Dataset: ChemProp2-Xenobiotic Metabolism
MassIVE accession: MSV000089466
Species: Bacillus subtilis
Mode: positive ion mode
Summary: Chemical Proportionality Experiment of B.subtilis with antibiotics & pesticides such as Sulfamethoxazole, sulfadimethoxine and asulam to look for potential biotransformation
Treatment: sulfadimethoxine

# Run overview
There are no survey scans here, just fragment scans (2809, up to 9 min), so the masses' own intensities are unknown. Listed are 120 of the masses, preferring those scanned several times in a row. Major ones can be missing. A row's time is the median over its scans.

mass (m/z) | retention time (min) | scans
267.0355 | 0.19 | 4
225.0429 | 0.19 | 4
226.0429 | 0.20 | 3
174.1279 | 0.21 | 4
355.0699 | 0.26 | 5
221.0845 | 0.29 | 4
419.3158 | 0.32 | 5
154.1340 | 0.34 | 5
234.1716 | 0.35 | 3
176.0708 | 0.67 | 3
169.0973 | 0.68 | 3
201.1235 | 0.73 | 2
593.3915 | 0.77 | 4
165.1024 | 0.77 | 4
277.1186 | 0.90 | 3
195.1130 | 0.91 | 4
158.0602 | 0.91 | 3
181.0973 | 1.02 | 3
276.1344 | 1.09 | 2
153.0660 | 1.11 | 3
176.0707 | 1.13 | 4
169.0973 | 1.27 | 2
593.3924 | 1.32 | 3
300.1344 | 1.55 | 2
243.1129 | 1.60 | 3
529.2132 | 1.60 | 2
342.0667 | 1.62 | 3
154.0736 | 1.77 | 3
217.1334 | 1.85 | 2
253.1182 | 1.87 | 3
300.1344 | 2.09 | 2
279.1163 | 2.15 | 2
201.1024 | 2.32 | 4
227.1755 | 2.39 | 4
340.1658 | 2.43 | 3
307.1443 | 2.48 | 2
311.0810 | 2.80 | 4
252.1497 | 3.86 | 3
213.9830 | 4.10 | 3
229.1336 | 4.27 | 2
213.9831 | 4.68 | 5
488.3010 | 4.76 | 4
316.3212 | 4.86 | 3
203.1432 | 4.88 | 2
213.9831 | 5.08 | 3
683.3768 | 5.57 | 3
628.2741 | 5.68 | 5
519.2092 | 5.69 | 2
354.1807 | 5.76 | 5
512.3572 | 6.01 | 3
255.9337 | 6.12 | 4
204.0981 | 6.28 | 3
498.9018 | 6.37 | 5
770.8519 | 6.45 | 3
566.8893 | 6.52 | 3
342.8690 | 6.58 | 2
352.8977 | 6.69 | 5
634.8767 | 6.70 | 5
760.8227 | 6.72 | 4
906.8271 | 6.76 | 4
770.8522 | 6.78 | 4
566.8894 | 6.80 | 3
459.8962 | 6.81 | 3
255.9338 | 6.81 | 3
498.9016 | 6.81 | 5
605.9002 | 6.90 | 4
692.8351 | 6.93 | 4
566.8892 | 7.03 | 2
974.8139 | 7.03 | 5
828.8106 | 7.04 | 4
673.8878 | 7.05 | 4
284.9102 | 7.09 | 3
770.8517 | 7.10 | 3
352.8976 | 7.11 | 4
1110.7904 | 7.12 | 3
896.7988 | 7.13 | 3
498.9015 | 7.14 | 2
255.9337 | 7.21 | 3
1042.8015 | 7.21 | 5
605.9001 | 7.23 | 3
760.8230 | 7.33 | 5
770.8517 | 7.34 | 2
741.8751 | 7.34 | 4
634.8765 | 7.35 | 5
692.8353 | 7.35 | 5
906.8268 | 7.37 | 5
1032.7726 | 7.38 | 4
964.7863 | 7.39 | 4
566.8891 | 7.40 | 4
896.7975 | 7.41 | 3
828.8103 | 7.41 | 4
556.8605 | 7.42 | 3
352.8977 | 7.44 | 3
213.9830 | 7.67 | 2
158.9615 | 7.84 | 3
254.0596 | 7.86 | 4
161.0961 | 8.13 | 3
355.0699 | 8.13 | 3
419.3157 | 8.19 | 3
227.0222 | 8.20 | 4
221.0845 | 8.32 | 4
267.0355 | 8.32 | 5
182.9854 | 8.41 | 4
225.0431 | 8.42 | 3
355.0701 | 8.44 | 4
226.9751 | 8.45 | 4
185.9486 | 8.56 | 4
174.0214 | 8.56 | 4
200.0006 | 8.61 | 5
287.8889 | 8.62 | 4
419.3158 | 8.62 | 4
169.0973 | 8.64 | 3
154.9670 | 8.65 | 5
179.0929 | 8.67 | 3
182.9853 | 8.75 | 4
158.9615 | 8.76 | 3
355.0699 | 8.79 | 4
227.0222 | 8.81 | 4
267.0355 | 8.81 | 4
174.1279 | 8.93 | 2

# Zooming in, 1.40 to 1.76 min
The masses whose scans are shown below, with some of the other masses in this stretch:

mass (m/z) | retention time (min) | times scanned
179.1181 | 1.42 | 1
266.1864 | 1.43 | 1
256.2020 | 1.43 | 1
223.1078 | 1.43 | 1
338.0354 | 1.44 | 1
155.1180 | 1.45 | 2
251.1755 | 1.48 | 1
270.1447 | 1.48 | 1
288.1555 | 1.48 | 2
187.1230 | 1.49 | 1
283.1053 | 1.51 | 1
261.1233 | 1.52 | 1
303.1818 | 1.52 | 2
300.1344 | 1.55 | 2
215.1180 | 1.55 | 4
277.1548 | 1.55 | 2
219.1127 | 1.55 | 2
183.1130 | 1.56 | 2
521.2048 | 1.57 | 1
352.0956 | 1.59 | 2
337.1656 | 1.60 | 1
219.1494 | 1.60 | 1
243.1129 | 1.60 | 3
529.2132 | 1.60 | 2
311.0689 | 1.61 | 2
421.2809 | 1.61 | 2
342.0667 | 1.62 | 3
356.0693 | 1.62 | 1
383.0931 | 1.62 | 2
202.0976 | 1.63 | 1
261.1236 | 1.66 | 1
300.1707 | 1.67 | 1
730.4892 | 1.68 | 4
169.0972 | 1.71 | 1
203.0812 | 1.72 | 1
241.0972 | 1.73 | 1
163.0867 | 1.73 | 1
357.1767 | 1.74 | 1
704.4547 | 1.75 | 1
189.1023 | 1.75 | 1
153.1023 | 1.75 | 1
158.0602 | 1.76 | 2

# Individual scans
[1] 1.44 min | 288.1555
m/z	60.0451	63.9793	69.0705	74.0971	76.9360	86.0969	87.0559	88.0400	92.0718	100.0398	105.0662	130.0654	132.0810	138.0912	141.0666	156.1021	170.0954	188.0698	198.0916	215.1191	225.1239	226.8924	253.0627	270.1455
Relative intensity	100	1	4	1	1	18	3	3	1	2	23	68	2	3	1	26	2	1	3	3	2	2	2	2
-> C12H22N3O5+; most likely C12H21N3O5 as [M+H]+. No structure assigned. Estimated probability 0.82. Likely class: Carboxylic acids and derivatives. This ion alone may not settle the call.
Assigned peaks:
- 60.0451: C2H6NO+
- 69.0705: C5H9+
- 86.0969: C5H12N+
- 105.0662: C3H9N2O2+ (C9H13NO3 lost)
- 130.0654: C9H8N+
- 156.1021: C8H14NO2+ (C4H8N2O3 lost)

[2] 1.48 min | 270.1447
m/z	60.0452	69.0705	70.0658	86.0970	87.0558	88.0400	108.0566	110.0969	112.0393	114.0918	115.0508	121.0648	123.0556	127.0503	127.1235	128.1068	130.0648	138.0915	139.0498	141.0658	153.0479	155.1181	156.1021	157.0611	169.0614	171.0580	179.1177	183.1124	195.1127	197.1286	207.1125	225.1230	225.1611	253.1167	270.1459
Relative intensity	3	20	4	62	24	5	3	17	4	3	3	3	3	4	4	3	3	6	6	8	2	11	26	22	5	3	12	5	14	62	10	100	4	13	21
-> Comes out with scan 1, and together they fit one molecule, C12H21N3O5, as [M+H]+ there and [M+H-H2O]+ here. So this ion is probably C12H20N3O4+.
Assigned peaks:
- 69.0705: C5H9+
- 86.0970: C5H12N+ (C7H8N2O4 lost)
- 87.0558: C3H7N2O+ (C9H13NO3 lost)
- 88.0400: C3H6NO2+ (C9H14N2O2 lost)
- 110.0969: C7H12N+ (C5H8N2O4 lost)
- 112.0393: C5H6NO2+ (C7H14N2O2 lost)
- 138.0915: C8H12NO+ (C4H8N2O3 lost)
- 139.0498: C6H7N2O2+ (C6H13NO2 lost)
- 141.0658: C6H9N2O2+ (C6H11NO2 lost)
- 155.1181: C8H15N2O+ (C4H5NO3 lost)
- 156.1021: C8H14NO2+ (C4H6N2O2 lost)
- 157.0611: C6H9N2O3+ (C6H11NO lost)
- 169.0614: C7H9N2O3+ (C5H11NO lost)
- 179.1177: C10H15N2O+ (C2H5NO3 lost)
- 183.1124: C9H15N2O2+ (C3H5NO2 lost)
- 195.1127: C10H15N2O2+ (C2H5NO2 lost)
- 197.1286: C10H17N2O2+ (C2H3NO2 lost)
- 207.1125: C11H15N2O2+ (CH5NO2 lost)
- 225.1230: C11H17N2O3+ (CH3NO lost)
- 270.1459: precursor

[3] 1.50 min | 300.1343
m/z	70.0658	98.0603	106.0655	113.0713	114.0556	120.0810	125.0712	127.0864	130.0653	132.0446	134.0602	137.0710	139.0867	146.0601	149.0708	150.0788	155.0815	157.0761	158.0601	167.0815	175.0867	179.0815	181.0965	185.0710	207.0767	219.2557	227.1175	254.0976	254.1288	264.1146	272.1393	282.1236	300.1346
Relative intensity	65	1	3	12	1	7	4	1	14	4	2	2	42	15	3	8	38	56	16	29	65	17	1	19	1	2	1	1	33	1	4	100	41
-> [M+H]+ of C16H17N3O3; a weak lead is O=C1C2CC3(O)c4ccccc4NC3N2C(=O)C2CCCN12 or something close to it. Estimated probability 0.53. Likely class: Indoles and derivatives.
Assigned peaks:
- 70.0658: C4H8N+
- 113.0713: C5H9N2O+ (C11H9NO2 lost)
- 120.0810: C8H10N+ (C8H8N2O3 lost)
- 130.0653: C9H8N+ (C7H10N2O3 lost)
- 139.0867: C7H11N2O+ (C9H7NO2 lost)
- 146.0601: C9H8NO+ (C7H10N2O2 lost)
- 155.0815: C7H11N2O2+ (C9H7NO lost)
- 157.0761: C10H9N2+ (C6H9NO3 lost)
- 158.0601: C10H8NO+ (C6H10N2O2 lost)
- 167.0815: C8H11N2O2+ (C8H7NO lost)
- 175.0867: C10H11N2O+ (C6H7NO2 lost)
- 179.0815: C9H11N2O2+ (C7H7NO lost)
- 185.0710: C11H9N2O+ (C5H9NO2 lost)
- 254.1288: C15H16N3O+ (CH2O2 lost)
- 282.1236: C16H16N3O2+ (H2O lost)
- 300.1346: precursor

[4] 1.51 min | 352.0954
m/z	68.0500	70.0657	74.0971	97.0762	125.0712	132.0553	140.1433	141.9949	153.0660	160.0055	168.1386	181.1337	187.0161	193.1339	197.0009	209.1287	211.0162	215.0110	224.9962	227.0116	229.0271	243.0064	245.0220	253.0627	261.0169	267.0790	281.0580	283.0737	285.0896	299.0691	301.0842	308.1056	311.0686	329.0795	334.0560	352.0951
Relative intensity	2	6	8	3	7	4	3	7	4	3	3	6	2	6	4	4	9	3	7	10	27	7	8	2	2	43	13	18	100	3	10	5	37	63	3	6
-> Likely iron adduct ion: FeC14H22N3O4+. This scan alone may not settle the call. Estimated probability 0.87.

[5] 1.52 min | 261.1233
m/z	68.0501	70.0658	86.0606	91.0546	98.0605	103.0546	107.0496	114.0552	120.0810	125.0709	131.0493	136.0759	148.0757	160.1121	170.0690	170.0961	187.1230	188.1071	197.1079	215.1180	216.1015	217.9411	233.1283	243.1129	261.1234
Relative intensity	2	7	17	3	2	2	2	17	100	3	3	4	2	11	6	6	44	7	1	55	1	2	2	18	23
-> Likely cyclo(-L-Phe-D-6-Hyp), O=C1C(Cc2ccccc2)N=C(O)C2(O)CCCN12 or a close isomer (C14H16N2O3, [M+H]+). Estimated probability 0.73. Likely class: Carboxylic acids and derivatives.
Assigned peaks:
- 70.0658: C4H8N+ (C10H9NO3 lost)
- 86.0606: C4H8NO+ (C10H9NO2 lost)
- 114.0552: C5H8NO2+ (C9H9NO lost)
- 120.0810: C8H10N+ (C6H7NO3 lost)
- 136.0759: C8H10NO+ (C6H7NO2 lost)
- 160.1121: C11H14N+ (C3H3NO3 lost)
- 170.0961: C12H12N+ (C2H5NO3 lost)
- 187.1230: C12H15N2+ (C2H2O3 lost)
- 188.1071: C12H14NO+ (C2H3NO2 lost)
- 215.1180: C13H15N2O+ (CH2O2 lost)
- 243.1129: C14H15N2O2+ (H2O lost)
- 261.1234: precursor

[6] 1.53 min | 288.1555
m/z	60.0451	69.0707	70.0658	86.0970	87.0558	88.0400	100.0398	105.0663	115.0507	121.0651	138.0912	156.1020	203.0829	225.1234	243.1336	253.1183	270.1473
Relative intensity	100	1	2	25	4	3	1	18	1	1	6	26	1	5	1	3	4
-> Composition C12H22N3O5+; not identified further. This ion alone may not settle the call. Estimated probability 0.92.
Assigned peaks:
- 60.0451: C2H6NO+
- 86.0970: C5H12N+
- 87.0558: C3H7N2O+
- 105.0663: C3H9N2O2+ (C9H13NO3 lost)
- 138.0912: C8H12NO+ (C4H10N2O4 lost)
- 156.1020: C8H14NO2+ (C4H8N2O3 lost)
- 225.1234: C11H17N2O3+ (CH5NO2 lost)

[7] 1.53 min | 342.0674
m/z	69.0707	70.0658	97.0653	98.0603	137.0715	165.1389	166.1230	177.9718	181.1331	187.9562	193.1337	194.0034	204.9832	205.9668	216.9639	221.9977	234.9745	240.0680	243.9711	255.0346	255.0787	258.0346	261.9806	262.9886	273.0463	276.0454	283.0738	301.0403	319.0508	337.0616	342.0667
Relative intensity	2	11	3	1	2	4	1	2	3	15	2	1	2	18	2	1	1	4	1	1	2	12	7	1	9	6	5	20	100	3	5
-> Likely metal adduct ion. Estimated probability 0.69.

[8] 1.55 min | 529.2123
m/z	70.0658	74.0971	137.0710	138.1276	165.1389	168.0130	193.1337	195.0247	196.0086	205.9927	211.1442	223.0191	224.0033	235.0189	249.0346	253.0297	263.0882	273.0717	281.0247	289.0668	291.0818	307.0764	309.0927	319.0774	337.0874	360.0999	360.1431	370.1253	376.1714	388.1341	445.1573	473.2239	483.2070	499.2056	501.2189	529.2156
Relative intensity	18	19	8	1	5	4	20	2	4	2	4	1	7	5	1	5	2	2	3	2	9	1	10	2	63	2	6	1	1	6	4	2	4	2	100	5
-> Neutral losses: CO to 501.2189. Small ions: 165.1389 C10H17N2+, 137.0710 C7H9N2O+.

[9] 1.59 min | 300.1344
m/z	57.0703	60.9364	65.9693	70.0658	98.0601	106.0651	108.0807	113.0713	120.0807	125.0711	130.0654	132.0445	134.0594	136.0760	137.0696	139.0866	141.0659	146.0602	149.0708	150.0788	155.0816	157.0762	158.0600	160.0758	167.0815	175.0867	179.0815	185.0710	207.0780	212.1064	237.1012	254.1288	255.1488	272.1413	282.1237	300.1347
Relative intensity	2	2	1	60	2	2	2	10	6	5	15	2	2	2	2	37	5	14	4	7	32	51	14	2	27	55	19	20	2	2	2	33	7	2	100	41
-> [M+H]+ of C16H17N3O3; a weak lead is O=C1C2CC3(O)c4ccccc4NC3N2C(=O)C2CCCN12 or something close to it. Estimated probability 0.53. Likely class: Indoles and derivatives.
Assigned peaks:
- 70.0658: C4H8N+
- 113.0713: C5H9N2O+ (C11H9NO2 lost)
- 120.0807: C8H10N+ (C8H8N2O3 lost)
- 125.0711: C6H9N2O+ (C10H9NO2 lost)
- 130.0654: C9H8N+ (C7H10N2O3 lost)
- 139.0866: C7H11N2O+ (C9H7NO2 lost)
- 141.0659: C6H9N2O2+ (C10H9NO lost)
- 146.0602: C9H8NO+ (C7H10N2O2 lost)
- 149.0708: C8H9N2O+ (C8H9NO2 lost)
- 155.0816: C7H11N2O2+ (C9H7NO lost)
- 157.0762: C10H9N2+ (C6H9NO3 lost)
- 158.0600: C10H8NO+ (C6H10N2O2 lost)
- 167.0815: C8H11N2O2+ (C8H7NO lost)
- 175.0867: C10H11N2O+ (C6H7NO2 lost)
- 179.0815: C9H11N2O2+ (C7H7NO lost)
- 185.0710: C11H9N2O+ (C5H9NO2 lost)
- 254.1288: C15H16N3O+ (CH2O2 lost)
- 282.1237: C16H16N3O2+ (H2O lost)
- 300.1347: precursor

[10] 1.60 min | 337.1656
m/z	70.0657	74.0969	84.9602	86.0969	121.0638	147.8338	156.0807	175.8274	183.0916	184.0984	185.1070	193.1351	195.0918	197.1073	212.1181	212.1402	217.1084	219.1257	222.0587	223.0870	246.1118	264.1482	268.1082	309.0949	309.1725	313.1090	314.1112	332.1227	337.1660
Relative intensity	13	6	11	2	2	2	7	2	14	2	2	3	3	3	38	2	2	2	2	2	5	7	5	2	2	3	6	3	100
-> C19H21N4O2+; most likely C19H20N4O2 as [M+H]+. No structure assigned. Estimated probability 0.90. Likely class: Carboxylic acids and derivatives.
Possible structures for C19H20N4O2 [M+H]+ (probability):
- O=C1C2Cc3[nH]cnc3C(Cc3ccccc3)N2C(=O)C2CCCN12 (in silico) (0.11)
- O=C1NC(Cc2ncn3c2CCc2ccccc2-3)C(=O)N2CCCC12 (in silico) (0.04)
- none of these (0.85)
Assigned peaks:
- 70.0657: C4H8N+
- 74.0969: C4H12N+
- 86.0969: C5H12N+
- 156.0807: C11H10N+ (C8H11N3O2 lost)
- 183.0916: C12H11N2+ (C7H10N2O2 lost)
- 195.0918: C13H11N2+ (C6H10N2O2 lost)
- 197.1073: C13H13N2+ (C6H8N2O2 lost)
- 212.1181: C13H14N3+ (C6H7NO2 lost)
- 217.1084: C11H13N4O+ (C8H8O lost)
- 223.0870: C14H11N2O+ (C5H10N2O lost)
- 246.1118: C12H14N4O2+•
- 268.1082: C15H14N3O2+ (C4H7N lost)
- 309.1725: C18H21N4O+ (CO lost)
- 337.1660: precursor

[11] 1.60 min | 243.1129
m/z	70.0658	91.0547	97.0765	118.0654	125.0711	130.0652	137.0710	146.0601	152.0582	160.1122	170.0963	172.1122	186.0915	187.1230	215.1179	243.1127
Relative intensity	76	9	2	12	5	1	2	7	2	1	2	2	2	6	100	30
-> C14H15N2O2+; most likely C14H14N2O2 as [M+H]+. No structure assigned. Estimated probability 0.86. Likely class: Carboxylic acids and derivatives.
Possible structures (probability):
- O=C1NC(=Cc2ccccc2)C(=O)N2CCCC12 as [M+H]+ (0.41)
- cyclo(-L-Phe-D-6-Hyp), O=C1C(Cc2ccccc2)N=C(O)C2(O)CCCN12 as [M+H-H2O]+ (0.10)
- O=C1NC(C(O)c2ccccc2)C(=O)N2CCCC12 as [M+H-H2O]+ (0.06)
- Penicillatide B, O=C1NC(O)(Cc2ccccc2)C(=O)N2CCCC12 as [M+H-H2O]+ (0.04)
- none of these (0.39)
Assigned peaks:
- 70.0658: C4H8N+ (C10H7NO2 lost)
- 91.0547: C7H7+ (C7H8N2O2 lost)
- 118.0654: C8H8N+ (C6H7NO2 lost)
- 125.0711: C6H9N2O+ (C8H6O lost)
- 146.0601: C9H8NO+ (C5H7NO lost)
- 187.1230: C12H15N2+ (C2O2 lost)
- 215.1179: C13H15N2O+ (CO lost)
- 243.1127: precursor

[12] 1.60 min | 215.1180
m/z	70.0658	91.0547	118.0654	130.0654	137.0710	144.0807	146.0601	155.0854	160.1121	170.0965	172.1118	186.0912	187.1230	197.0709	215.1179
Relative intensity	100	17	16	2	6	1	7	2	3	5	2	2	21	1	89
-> C13H15N2O+; most likely C13H14N2O as [M+H]+. No structure assigned. Estimated probability 0.75.
Possible structures for C13H14N2O [M+H]+ (probability):
- C#Cc1ccccc1NC(=O)C1CCCN1 (in silico) (0.09)
- O=C1NC(=Cc2ccccc2)N2CCCC12 (in silico) (0.04)
- none of these (0.87)
Assigned peaks:
- 70.0658: C4H8N+ (C9H7NO lost)
- 91.0547: C7H7+ (C6H8N2O lost)
- 118.0654: C8H8N+ (C5H7NO lost)
- 137.0710: C7H9N2O+ (C6H6 lost)
- 146.0601: C9H8NO+ (C4H7N lost)
- 170.0965: C12H12N+ (CH3NO lost)
- 187.1230: C12H15N2+ (CO lost)
- 215.1179: precursor

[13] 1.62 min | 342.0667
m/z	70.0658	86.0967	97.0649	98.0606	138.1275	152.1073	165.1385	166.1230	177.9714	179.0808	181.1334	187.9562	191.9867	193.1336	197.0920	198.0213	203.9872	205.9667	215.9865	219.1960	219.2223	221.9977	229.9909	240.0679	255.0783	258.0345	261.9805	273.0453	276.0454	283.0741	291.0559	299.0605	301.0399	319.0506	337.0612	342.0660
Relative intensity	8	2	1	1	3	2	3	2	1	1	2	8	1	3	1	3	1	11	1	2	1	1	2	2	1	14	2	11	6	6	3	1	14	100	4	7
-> Likely metal adduct ion. Estimated probability 0.69.

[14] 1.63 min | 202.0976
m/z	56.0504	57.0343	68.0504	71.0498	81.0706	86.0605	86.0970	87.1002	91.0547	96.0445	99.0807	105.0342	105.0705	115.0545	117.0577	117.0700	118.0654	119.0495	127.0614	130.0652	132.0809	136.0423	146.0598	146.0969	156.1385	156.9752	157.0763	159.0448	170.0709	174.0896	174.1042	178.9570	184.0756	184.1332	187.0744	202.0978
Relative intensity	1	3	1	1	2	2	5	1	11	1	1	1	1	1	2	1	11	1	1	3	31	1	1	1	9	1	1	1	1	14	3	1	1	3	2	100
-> Composition C11H12N3O+; not identified further. Estimated probability 1.00.
Assigned peaks:
- 57.0343: C3H5O+ (C8H7N3 lost)
- 71.0498: C4H7O+ (C7H5N3 lost)
- 81.0706: C6H9+ (C5H3N3O lost)
- 86.0605: C4H8NO+ (C7H4N2 lost)
- 91.0547: C7H7+ (C4H5N3O lost)
- 117.0700: C9H9+ (C2H3N3O lost)
- 118.0654: C8H8N+ (C3H4N2O lost)
- 130.0652: C9H8N+ (C2H4N2O lost)
- 132.0809: C9H10N+ (C2H2N2O lost)
- 202.0978: precursor

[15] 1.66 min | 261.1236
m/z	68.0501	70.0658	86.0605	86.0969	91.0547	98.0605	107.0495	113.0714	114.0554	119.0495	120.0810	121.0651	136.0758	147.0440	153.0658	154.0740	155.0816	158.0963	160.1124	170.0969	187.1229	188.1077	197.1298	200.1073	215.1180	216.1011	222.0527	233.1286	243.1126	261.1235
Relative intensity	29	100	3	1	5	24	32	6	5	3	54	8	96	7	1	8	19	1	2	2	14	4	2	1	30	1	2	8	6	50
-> Likely cyclo(tyrosyl-prolyl), O=C1NC(Cc2ccc(O)cc2)C(=O)N2CCCC12 or a close isomer (C14H16N2O3, [M+H]+). Estimated probability 0.89. Likely class: Carboxylic acids and derivatives.
Assigned peaks:
- 68.0501: C4H6N+ (C10H11NO3 lost)
- 70.0658: C4H8N+ (C10H9NO3 lost)
- 91.0547: C7H7+ (C7H10N2O3 lost)
- 98.0605: C5H8NO+ (C9H9NO2 lost)
- 107.0495: C7H7O+ (C7H10N2O2 lost)
- 113.0714: C5H9N2O+ (C9H8O2 lost)
- 114.0554: C5H8NO2+ (C9H9NO lost)
- 120.0810: C8H10N+ (C6H7NO3 lost)
- 121.0651: C8H9O+ (C6H8N2O2 lost)
- 136.0758: C8H10NO+ (C6H7NO2 lost)
- 147.0440: C9H7O2+ (C5H10N2O lost)
- 155.0816: C7H11N2O2+ (C7H6O lost)
- 187.1229: C12H15N2+ (C2H2O3 lost)
- 188.1077: C12H14NO+ (C2H3NO2 lost)
- 215.1180: C13H15N2O+ (CH2O2 lost)
- 233.1286: C13H17N2O2+ (CO lost)
- 243.1126: C14H15N2O2+ (H2O lost)
- 261.1235: precursor

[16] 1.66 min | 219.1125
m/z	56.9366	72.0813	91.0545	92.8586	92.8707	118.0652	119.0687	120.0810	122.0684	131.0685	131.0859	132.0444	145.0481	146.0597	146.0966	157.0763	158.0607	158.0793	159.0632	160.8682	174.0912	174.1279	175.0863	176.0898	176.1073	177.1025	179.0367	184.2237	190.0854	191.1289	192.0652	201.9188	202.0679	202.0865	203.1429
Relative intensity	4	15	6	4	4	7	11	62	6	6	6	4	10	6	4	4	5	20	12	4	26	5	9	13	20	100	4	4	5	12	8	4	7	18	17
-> Ion formula probably C12H15N2O2+. Estimated probability 0.59.
Assigned peaks:
- 72.0813: C4H10N+ (C8H5NO2 lost)
- 91.0545: C7H7+ (C5H8N2O2 lost)
- 118.0652: C8H8N+ (C4H7NO2 lost)
- 120.0810: C8H10N+ (C4H5NO2 lost)
- 131.0859: C10H11+ (C2H4N2O2 lost)
- 132.0444: C8H6NO+ (C4H9NO lost)
- 146.0597: C9H8NO+ (C3H7NO lost)
- 146.0966: C10H12N+ (C2H3NO2 lost)
- 157.0763: C10H9N2+ (C2H6O2 lost)
- 158.0607: C10H8NO+ (C2H7NO lost)
- 174.0912: C11H12NO+ (CH3NO lost)
- 175.0863: C10H11N2O+ (C2H4O lost)
- 176.1073: C11H14NO+ (HNCO lost)
- 177.1025: C10H13N2O+ (C2H2O lost)
- 202.0865: C12H12NO2+ (NH3 lost)

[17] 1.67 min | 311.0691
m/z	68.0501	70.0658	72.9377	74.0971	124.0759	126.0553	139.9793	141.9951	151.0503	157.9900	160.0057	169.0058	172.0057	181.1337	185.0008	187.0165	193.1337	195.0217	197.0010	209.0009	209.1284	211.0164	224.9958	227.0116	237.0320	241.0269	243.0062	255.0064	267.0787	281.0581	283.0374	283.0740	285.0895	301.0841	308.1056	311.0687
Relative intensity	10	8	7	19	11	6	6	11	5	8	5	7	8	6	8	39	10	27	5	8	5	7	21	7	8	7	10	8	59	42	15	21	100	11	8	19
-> Likely iron adduct ion: FeC12H19N2O4+. Estimated probability 0.77.

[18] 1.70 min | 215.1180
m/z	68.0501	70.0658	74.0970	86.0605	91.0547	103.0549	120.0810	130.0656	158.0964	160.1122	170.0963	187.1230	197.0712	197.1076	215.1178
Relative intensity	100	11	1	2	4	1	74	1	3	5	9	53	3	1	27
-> Ion formula probably C13H15N2O+. Estimated probability 0.86.
Assigned peaks:
- 68.0501: C4H6N+ (C9H9NO lost)
- 70.0658: C4H8N+ (C9H7NO lost)
- 120.0810: C8H10N+ (C5H5NO lost)
- 160.1122: C11H14N+ (C2HNO lost)
- 170.0963: C12H12N+ (CH3NO lost)
- 187.1230: C12H15N2+ (CO lost)
- 215.1178: precursor

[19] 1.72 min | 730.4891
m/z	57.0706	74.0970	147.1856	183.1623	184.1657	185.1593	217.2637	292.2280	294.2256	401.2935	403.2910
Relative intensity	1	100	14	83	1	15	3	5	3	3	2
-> Ranked ion formulas (unconfirmed): C42H68NO9+ 0.54. If right, neutral C42H67NO9, [M+H]+. If C42H68NO9+: peaks explained: 292.2280 C18H30NO2+, 74.0970 C4H12N+.

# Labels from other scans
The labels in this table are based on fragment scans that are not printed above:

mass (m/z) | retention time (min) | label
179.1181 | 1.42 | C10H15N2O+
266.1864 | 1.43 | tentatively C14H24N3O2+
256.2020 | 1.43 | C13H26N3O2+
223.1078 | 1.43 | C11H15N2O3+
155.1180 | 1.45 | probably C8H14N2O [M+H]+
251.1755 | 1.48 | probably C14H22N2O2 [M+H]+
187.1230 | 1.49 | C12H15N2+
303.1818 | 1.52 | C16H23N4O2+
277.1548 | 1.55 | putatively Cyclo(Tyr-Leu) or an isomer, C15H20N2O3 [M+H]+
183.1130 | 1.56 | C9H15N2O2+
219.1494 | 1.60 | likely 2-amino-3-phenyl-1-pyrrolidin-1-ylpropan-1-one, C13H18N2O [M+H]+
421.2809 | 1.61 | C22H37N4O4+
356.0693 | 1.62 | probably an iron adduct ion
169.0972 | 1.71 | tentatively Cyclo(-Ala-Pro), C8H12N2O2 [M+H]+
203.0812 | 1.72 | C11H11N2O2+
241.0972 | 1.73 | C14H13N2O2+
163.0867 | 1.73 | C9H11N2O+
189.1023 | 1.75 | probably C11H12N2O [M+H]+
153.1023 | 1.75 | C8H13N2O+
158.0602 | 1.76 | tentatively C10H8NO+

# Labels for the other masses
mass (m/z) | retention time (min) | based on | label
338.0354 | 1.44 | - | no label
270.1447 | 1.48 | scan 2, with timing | probably [M+H-H2O]+ of the molecule that gives 288.1555 (C12H21N3O5)
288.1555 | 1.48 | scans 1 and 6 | probably C12H21N3O5 [M+H]+
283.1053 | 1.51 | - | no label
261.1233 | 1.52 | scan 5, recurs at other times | likely cyclo(-L-Phe-D-6-Hyp) or an isomer, C14H16N2O3 [M+H]+ (perhaps background, or a peak's tail)
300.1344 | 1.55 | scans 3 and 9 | tentatively O=C1C2CC3(O)c4ccccc4NC3N2C(=O)C2CCCN12 or an isomer, C16H17N3O3 [M+H]+
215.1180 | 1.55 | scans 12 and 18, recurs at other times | probably C13H14N2O [M+H]+ (perhaps background, or a peak's tail)
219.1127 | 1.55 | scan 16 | tentatively C12H15N2O2+
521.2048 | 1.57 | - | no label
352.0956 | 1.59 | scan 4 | probably an iron adduct ion
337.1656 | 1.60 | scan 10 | probably C19H20N4O2 [M+H]+
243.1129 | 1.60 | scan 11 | probably C14H14N2O2 [M+H]+
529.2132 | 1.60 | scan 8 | no label
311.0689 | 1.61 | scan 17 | probably an iron adduct ion
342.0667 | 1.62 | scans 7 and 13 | probably a metal adduct ion
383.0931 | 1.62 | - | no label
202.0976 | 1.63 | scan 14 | C11H12N3O+
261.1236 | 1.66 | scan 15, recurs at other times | likely cyclo(tyrosyl-prolyl) or an isomer, C14H16N2O3 [M+H]+ (perhaps background, or a peak's tail)
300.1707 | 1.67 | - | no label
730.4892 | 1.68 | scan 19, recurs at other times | no label (perhaps background, or a peak's tail)
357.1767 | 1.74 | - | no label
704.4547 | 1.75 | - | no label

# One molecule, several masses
- At 1.48 min, 2 masses probably come from one molecule, C12H21N3O5: 288.1555 [M+H]+ and 270.1447 [M+H-H2O]+.